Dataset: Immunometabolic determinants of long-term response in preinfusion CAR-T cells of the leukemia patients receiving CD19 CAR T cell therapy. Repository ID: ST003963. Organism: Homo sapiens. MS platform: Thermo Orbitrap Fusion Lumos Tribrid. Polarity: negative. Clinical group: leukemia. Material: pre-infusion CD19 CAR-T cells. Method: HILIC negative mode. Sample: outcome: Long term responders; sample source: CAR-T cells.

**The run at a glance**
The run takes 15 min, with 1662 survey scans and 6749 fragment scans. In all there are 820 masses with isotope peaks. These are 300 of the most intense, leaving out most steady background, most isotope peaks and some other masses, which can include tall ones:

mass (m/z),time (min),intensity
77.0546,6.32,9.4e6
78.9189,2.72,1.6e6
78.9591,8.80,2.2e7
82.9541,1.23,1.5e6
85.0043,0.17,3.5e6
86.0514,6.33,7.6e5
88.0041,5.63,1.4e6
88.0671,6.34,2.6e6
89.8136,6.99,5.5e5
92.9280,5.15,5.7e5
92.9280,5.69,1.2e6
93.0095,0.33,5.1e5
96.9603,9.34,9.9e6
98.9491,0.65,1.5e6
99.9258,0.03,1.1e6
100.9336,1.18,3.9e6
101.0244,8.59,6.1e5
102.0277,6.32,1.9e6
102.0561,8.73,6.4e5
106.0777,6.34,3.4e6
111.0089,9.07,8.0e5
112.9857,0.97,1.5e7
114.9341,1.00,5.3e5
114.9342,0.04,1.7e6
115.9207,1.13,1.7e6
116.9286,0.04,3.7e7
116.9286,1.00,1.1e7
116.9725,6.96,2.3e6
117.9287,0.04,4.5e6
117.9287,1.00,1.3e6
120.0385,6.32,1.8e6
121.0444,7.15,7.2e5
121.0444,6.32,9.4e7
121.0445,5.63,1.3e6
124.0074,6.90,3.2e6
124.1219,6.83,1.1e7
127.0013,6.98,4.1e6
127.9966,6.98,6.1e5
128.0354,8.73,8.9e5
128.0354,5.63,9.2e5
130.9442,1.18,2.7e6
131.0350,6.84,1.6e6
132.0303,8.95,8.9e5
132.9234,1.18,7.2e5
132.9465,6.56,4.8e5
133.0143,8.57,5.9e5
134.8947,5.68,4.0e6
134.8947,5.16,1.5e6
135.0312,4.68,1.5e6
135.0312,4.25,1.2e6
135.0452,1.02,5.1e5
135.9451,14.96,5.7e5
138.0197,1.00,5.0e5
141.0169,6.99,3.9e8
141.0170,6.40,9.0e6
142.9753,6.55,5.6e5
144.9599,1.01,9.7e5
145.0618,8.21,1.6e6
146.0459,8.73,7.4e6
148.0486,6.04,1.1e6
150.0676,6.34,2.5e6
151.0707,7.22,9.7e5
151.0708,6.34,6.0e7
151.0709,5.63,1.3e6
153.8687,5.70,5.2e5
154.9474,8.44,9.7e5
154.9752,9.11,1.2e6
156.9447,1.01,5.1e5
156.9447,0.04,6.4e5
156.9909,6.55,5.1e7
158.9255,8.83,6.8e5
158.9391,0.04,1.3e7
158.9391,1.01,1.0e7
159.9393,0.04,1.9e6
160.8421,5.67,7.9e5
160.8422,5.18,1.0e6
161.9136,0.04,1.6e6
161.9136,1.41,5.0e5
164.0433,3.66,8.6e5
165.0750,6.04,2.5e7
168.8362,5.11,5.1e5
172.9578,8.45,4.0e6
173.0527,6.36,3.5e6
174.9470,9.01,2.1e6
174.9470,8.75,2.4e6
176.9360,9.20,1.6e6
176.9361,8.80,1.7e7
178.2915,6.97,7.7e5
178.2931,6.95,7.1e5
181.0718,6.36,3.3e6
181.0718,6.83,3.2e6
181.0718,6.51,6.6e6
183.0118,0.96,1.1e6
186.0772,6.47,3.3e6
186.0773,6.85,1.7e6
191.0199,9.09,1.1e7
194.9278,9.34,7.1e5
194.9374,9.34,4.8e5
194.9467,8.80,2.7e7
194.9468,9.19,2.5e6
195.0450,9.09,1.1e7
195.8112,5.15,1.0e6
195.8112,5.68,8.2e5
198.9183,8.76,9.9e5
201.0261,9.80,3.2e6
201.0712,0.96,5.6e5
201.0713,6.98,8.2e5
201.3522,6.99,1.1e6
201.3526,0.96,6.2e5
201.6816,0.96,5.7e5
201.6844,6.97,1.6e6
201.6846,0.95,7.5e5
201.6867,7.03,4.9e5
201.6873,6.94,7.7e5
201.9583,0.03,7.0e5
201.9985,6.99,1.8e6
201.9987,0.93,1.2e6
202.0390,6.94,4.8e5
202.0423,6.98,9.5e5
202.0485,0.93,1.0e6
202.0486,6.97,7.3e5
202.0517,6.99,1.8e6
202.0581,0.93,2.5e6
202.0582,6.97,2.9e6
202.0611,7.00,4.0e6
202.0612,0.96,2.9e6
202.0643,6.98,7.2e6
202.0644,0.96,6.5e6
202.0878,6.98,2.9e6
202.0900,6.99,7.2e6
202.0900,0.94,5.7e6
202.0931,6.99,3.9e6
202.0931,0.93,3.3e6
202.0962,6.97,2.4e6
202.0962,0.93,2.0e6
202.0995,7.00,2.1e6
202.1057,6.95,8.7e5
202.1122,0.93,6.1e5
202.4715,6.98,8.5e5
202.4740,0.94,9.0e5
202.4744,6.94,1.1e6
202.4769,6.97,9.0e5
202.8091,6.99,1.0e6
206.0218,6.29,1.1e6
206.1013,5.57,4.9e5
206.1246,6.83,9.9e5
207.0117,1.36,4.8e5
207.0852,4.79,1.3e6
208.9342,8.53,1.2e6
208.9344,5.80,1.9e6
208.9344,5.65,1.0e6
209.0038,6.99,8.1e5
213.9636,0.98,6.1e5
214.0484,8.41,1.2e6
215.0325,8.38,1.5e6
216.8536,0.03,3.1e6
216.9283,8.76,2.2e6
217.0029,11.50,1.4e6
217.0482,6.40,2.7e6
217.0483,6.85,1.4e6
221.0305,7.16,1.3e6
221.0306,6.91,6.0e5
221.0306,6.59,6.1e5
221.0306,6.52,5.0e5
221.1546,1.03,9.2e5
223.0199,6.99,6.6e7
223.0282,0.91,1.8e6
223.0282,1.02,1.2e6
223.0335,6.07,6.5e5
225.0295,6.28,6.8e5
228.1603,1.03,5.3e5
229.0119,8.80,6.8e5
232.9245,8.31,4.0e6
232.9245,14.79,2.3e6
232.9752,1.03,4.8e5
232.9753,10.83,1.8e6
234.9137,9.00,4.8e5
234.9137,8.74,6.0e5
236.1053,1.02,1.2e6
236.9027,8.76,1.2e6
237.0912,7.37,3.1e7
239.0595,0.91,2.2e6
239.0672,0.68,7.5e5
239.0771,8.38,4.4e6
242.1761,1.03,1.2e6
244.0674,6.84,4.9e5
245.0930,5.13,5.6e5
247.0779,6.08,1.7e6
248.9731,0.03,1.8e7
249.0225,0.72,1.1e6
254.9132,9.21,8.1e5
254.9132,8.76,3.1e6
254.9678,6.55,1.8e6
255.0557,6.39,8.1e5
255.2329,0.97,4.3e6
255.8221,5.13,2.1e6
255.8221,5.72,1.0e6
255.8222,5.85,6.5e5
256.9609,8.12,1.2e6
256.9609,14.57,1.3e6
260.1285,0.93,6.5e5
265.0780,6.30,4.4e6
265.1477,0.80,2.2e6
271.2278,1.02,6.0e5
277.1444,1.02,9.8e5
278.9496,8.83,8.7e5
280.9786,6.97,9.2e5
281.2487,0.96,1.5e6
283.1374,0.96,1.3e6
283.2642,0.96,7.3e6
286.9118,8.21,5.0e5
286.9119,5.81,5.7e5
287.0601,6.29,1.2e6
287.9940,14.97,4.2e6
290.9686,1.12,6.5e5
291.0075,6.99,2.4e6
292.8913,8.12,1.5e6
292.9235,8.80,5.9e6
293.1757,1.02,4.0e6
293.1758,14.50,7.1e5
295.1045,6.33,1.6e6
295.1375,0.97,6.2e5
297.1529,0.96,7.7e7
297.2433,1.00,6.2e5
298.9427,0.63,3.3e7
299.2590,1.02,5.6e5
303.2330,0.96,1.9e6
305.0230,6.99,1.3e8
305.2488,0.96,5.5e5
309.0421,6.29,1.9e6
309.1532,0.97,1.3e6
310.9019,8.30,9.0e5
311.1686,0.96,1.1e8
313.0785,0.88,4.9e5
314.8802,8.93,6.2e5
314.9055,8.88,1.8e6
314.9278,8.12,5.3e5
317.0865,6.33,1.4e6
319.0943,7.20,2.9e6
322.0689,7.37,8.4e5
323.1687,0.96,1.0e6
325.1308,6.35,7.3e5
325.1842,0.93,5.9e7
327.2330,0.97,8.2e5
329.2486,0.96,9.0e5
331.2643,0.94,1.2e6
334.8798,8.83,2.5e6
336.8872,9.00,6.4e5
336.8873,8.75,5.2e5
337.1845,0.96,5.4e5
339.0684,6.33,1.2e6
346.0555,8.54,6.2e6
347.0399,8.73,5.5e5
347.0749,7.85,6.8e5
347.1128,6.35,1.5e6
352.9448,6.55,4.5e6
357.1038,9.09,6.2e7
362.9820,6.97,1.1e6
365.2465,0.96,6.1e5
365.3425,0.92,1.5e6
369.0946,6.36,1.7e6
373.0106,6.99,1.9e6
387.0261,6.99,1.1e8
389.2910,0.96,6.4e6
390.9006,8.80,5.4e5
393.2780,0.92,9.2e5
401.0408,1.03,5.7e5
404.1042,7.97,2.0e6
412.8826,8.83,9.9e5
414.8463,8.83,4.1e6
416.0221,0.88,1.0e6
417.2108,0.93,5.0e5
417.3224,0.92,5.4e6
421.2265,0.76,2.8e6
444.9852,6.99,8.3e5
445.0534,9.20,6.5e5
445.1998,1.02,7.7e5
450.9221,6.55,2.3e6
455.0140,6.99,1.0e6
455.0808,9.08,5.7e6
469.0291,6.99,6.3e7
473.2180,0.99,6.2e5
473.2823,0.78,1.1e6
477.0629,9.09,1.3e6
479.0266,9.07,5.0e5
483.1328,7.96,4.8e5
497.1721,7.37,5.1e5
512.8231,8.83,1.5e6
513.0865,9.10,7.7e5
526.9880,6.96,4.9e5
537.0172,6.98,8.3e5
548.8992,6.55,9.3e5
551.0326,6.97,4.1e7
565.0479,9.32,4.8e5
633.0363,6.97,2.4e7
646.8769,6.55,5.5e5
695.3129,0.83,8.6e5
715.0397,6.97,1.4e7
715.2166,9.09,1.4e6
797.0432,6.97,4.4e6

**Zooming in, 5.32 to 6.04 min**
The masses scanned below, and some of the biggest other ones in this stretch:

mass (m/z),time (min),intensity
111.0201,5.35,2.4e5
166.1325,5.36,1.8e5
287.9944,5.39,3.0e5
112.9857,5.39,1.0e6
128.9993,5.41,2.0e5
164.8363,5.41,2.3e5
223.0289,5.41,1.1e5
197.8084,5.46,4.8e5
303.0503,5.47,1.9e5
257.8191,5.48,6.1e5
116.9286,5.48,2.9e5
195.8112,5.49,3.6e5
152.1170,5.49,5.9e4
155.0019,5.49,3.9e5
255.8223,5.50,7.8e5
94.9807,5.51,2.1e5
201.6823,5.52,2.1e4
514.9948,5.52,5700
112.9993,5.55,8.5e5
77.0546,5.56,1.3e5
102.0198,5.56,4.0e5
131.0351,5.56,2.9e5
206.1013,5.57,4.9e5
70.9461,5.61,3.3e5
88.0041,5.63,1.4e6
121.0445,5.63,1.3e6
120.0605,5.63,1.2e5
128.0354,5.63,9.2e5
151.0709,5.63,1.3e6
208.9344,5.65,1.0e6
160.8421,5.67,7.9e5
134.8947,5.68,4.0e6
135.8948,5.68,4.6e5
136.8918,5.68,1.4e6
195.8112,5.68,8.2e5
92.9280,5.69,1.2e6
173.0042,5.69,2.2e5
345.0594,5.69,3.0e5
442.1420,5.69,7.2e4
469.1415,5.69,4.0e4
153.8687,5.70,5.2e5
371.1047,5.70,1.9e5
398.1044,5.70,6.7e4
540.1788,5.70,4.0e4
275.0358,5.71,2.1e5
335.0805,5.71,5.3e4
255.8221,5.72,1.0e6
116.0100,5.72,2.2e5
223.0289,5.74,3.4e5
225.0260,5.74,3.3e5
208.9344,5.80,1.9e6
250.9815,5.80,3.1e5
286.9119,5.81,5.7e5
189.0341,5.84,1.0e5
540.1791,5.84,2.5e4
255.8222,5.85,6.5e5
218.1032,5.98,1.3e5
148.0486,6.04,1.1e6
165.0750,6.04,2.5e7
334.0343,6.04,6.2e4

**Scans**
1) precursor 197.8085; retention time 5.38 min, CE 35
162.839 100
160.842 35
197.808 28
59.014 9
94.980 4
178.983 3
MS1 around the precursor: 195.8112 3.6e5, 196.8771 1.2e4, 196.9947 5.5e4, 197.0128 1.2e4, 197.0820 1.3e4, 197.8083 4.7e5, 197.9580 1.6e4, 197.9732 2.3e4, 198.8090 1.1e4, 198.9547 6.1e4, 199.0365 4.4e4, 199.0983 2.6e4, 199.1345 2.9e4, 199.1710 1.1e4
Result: Likely inorganic or metal-containing ion. Confidence 0.80.

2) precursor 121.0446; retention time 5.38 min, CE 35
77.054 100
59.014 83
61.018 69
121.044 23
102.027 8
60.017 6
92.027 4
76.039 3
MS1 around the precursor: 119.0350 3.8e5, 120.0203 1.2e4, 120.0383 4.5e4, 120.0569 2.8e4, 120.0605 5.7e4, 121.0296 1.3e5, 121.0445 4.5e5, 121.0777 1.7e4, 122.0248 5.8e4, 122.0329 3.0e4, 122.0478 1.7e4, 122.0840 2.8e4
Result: Precursor loses CO2 to 77.054.

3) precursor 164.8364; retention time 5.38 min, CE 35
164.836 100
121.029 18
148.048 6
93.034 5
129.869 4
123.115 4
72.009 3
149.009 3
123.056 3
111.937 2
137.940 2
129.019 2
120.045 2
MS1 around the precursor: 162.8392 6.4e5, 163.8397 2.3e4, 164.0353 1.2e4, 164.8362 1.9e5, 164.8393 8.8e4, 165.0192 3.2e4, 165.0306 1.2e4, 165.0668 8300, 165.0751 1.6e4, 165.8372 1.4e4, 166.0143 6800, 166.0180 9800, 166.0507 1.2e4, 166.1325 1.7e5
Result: Not annotated.

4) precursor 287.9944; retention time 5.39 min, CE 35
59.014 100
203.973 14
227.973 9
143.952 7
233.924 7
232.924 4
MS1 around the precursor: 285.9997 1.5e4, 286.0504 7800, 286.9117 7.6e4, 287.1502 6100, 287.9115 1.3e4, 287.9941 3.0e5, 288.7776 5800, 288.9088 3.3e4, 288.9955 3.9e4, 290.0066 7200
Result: Formula candidates: C8H8N3O5P2- 0.65. Top candidate: [M-H]- of C8H9N3O5P2. Under C8H8N3O5P2-: fragments: 227.973 C6H4N3O3P2-, 203.973 C4H4N3O3P2-, 59.014 C2H3O2-.

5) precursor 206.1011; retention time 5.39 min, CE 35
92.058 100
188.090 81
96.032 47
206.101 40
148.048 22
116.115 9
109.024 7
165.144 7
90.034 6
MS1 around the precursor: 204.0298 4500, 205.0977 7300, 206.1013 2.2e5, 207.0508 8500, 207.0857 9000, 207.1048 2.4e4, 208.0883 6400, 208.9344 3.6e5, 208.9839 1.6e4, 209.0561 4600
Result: Precursor loses H2O to 188.090. Fragments with one fitting formula: 90.034 C6H4N-.

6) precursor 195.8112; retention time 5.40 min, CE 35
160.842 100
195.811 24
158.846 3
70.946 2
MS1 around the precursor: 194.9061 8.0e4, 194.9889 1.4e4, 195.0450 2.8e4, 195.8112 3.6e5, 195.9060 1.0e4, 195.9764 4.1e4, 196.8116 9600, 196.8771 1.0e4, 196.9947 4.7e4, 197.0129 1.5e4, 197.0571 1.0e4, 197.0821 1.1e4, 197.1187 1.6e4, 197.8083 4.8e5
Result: Likely inorganic or metal-containing ion. Confidence 0.80.

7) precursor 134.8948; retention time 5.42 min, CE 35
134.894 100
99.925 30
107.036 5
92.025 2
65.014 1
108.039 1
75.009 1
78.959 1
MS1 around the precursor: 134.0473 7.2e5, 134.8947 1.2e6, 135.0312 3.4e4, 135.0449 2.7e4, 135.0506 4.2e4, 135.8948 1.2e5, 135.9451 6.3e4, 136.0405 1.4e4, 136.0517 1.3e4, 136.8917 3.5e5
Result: Unassigned.

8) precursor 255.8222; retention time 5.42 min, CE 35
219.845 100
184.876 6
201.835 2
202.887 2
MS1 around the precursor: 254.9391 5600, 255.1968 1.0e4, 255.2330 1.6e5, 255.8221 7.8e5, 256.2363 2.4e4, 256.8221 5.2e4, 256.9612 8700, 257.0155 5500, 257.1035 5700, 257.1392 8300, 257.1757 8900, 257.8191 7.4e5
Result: Likely inorganic or metal-containing ion. Confidence 0.80.

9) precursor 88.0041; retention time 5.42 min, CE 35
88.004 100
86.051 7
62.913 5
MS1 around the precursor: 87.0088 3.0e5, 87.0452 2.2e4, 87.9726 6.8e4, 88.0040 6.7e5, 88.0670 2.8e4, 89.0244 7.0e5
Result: Composition C2H2NO3-; not identified further. A better scan would help confirm this.

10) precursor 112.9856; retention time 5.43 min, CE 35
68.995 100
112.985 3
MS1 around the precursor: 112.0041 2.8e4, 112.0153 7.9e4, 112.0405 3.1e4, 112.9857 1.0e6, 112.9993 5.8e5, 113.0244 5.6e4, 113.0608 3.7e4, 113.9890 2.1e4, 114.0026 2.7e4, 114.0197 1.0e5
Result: [M-H]- of C2HF3O2, probably Trifluoroacetic acid, O=C(O)C(F)(F)F. Confidence 0.77. Class: Carboxylic acids and derivatives. A better scan would help confirm this.
Possible structures for C2HF3O2 [M-H]- (probability):
- Trifluoroacetic acid, O=C(O)C(F)(F)F, p=0.77
- none of these, p=0.23
Peak assignments:
- 112.985 = precursor
- 68.995 = CF3- loss of CO2

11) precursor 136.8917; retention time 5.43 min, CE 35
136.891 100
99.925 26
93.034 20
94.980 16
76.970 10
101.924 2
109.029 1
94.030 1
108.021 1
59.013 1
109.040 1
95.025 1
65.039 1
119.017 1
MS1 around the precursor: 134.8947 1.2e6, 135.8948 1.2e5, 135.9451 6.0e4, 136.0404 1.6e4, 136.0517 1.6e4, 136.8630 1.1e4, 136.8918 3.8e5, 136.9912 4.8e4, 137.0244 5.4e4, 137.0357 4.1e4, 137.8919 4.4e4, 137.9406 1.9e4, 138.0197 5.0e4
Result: Unknown.

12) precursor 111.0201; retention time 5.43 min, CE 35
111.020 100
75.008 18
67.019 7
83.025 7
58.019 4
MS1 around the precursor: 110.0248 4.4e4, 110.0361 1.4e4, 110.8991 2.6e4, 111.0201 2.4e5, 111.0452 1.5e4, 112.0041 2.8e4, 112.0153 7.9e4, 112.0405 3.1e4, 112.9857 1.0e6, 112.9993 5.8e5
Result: Tentative composition C4H3N2O2-.

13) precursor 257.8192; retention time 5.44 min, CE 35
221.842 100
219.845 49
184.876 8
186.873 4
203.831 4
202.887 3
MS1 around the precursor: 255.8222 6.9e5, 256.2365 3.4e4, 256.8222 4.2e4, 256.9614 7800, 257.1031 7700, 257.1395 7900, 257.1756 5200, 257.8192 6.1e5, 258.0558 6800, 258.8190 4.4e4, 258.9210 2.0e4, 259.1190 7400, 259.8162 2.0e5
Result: Likely inorganic or metal-containing ion. Confidence 0.80.

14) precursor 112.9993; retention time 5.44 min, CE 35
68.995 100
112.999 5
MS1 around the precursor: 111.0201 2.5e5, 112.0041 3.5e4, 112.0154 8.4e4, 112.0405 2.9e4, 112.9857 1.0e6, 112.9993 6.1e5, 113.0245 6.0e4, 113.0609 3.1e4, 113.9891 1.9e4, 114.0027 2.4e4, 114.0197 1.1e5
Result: Tentative composition C3HN2O3-. A better scan would help confirm this. Much of the strong signal is not assigned to this ion. The spectrum may be mixed.

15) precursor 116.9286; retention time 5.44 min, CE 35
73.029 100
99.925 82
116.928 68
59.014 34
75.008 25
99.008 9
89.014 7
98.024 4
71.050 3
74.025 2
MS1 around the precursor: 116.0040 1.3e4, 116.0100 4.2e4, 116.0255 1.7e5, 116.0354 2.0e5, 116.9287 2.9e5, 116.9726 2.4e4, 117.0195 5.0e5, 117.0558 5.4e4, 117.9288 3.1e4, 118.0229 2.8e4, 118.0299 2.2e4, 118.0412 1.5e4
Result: Likely inorganic or metal-containing ion. A better scan would help confirm this. Confidence 0.78. The spectrum may be mixed.

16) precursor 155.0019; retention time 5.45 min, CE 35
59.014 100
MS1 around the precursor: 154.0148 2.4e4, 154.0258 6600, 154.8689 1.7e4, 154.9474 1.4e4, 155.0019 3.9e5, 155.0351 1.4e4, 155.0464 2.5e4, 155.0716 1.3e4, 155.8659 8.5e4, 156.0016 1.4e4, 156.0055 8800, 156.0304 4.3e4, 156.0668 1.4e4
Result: Tentative composition C3H7O5S-. The call may need more than this one scan. Confidence 0.84.
Possible structures for C3H8O5S [M-H]- (probability):
- LLQ, O=S(=O)(O)CC(O)CO, p=0.45
- 2,2-dihydroxypropane-1-sulfonic acid, CC(O)(O)CS(=O)(=O)O, p=0.03
- none of these, p=0.52
Peak assignments:
- 59.014 = C2H3O2- loss of CH4O3S

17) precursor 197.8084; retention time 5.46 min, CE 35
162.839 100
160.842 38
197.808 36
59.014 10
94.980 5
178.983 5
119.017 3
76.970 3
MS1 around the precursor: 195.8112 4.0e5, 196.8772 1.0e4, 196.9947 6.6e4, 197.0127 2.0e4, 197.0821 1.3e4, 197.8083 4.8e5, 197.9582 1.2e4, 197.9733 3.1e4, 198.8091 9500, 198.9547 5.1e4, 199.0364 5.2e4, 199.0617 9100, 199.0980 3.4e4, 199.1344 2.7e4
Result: Likely inorganic or metal-containing ion. Confidence 0.80.

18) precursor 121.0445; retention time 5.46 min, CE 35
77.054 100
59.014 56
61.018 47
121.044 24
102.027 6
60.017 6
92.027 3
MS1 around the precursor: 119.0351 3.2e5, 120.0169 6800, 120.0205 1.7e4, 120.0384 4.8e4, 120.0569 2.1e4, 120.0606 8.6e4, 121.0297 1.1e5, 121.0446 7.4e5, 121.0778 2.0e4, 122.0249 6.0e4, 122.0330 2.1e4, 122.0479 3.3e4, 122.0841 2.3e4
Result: Precursor loses CO2 to 77.054.

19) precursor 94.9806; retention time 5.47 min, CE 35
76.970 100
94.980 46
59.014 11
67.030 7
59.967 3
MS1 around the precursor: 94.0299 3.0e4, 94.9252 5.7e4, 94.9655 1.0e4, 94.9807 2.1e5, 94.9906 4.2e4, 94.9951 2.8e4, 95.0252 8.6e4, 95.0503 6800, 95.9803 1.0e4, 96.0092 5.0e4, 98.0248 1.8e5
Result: Likely inorganic or metal-containing ion. Confidence 0.80. The spectrum may be mixed.

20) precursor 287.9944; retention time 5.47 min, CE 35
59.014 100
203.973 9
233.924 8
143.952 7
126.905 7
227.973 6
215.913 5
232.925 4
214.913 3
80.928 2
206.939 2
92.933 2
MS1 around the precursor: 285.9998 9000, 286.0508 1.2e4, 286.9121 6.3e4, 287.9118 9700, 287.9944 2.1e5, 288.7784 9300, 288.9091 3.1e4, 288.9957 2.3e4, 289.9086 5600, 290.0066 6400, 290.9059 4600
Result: Formula candidates: C8H8N3O5P2- 0.54. Top candidate: [M-H]- of C8H9N3O5P2. Under C8H8N3O5P2-: peaks explained: 227.973 C6H4N3O3P2-, 203.973 C4H4N3O3P2-, 59.014 C2H3O2-.

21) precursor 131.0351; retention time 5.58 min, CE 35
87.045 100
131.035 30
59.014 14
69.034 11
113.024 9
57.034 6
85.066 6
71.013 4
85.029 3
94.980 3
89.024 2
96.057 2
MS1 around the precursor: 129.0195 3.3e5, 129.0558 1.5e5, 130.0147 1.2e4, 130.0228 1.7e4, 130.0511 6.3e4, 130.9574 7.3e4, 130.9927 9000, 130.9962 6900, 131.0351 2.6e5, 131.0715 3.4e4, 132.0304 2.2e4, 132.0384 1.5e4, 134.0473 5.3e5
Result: Putatively Glutaric acid (C5H8O4, [M-H]-): O=C(O)CCCC(=O)O. Compound class: Organic acids and derivatives > Carboxylic acids and derivatives.
Peak assignments:
- 131.035 = precursor
- 113.024 = C5H5O3- loss of H2O
- 87.045 = C4H7O2- loss of CO2
- 71.013 = C3H3O2- loss of C2H4O2
- 69.034 = C4H5O- loss of CH2O3
- 59.014 = C2H3O2- acetate or sugar cross-ring ion

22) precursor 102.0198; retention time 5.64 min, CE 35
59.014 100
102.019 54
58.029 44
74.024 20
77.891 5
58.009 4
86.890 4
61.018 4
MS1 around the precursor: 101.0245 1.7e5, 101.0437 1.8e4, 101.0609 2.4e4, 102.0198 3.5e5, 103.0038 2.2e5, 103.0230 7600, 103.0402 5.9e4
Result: Likely formula C3H5NO3 ([M-H]-, ion C3H4NO3-). Confidence 0.97.
Possible structures for C3H5NO3 [M-H]- (probability):
- N-formyl-N-hydroxyacetamide, CC(=O)N(O)C=O, p=0.15
- N-formylglycine, O=CNCC(=O)O, p=0.09
- 3-hydroxy-2-oxopropanamide, NC(=O)C(=O)CO (in silico), p=0.03
- none of these, p=0.73
Peak assignments:
- 102.019 = precursor
- 74.024 = C2H4NO2- loss of CO
- 59.014 = C2H3O2- loss of HNCO
- 58.029 = C2H4NO- loss of CO2

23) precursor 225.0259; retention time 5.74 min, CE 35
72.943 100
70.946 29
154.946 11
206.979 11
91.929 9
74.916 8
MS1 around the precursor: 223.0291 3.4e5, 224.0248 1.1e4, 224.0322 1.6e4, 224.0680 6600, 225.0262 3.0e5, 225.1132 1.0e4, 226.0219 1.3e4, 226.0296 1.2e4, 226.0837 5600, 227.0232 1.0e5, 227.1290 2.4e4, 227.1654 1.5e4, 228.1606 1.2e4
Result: Likely inorganic or metal-containing ion. A better scan would help confirm this. Confidence 0.78.

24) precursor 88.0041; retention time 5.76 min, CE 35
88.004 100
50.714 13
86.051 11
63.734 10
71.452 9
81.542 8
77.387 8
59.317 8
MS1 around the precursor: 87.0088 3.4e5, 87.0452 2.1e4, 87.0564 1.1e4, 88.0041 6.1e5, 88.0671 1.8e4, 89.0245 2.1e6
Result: Composition C2H2NO3-; not identified further. A better scan would help confirm this.

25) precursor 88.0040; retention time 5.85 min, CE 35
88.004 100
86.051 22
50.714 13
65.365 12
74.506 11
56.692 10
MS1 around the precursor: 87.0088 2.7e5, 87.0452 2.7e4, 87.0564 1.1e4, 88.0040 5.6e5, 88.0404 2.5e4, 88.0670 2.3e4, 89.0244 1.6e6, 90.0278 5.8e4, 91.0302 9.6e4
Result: Composition C2H2NO3-; not identified further. A better scan would help confirm this.

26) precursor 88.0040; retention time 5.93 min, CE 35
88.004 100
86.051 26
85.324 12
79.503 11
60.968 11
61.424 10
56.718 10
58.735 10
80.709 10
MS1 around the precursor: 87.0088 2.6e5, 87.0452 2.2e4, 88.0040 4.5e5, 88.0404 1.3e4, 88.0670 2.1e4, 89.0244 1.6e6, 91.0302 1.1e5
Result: Composition C2H2NO3-; not identified further. A better scan would help confirm this. Much of the strong signal is not assigned to this ion.

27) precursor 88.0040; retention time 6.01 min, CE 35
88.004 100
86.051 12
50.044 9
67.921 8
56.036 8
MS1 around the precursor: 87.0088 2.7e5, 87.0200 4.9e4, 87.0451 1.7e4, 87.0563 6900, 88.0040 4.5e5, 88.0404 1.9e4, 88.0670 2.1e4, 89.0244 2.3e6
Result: Likely formula C2H3NO3 ([M-H]-, ion C2H2NO3-).

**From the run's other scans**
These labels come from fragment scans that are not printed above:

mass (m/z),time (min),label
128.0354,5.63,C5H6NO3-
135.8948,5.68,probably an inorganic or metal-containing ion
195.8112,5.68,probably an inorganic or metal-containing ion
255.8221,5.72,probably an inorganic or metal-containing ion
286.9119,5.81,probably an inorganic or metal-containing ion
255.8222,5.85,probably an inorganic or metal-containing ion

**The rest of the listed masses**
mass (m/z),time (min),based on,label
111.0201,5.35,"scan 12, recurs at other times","tentatively C4H3N2O2- (perhaps background, or a peak's tail)"
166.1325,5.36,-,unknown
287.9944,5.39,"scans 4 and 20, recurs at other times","unknown (perhaps background, or a peak's tail)"
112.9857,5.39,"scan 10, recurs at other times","likely Trifluoroacetic acid, C2HF3O2 [M-H]-, usually a lab contaminant (perhaps background, or a peak's tail)"
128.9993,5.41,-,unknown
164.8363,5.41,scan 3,unknown
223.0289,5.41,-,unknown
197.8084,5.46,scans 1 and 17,probably an inorganic or metal-containing ion
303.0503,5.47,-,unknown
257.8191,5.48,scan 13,probably an inorganic or metal-containing ion
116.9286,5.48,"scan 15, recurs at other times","probably an inorganic or metal-containing ion (perhaps background, or a peak's tail)"
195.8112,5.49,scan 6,probably an inorganic or metal-containing ion
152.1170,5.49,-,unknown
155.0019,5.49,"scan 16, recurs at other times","tentatively C3H7O5S- (perhaps background, or a peak's tail)"
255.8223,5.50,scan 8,probably an inorganic or metal-containing ion
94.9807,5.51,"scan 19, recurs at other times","probably an inorganic or metal-containing ion (perhaps background, or a peak's tail)"
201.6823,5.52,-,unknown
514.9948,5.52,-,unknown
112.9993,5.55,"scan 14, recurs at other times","tentatively C3HN2O3- (the spectrum may be mixed) (perhaps background, or a peak's tail)"
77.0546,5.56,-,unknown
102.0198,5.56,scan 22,probably C3H5NO3 [M-H]-
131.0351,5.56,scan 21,"putatively Glutaric acid, C5H8O4 [M-H]-"
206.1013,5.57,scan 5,unknown
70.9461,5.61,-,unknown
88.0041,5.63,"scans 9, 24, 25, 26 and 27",probably C2H3NO3 [M-H]-
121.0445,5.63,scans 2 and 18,unknown
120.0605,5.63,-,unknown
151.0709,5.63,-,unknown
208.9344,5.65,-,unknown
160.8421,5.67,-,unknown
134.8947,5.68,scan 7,unknown
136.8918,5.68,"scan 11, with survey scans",probably an isotope peak of 134.8947
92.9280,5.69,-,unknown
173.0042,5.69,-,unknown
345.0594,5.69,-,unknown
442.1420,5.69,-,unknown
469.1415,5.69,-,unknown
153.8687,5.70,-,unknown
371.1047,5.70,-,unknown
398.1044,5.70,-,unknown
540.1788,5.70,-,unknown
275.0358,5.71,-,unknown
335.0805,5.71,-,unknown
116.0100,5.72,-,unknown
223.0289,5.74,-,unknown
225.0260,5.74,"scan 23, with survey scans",probably an isotope peak of 223.0289
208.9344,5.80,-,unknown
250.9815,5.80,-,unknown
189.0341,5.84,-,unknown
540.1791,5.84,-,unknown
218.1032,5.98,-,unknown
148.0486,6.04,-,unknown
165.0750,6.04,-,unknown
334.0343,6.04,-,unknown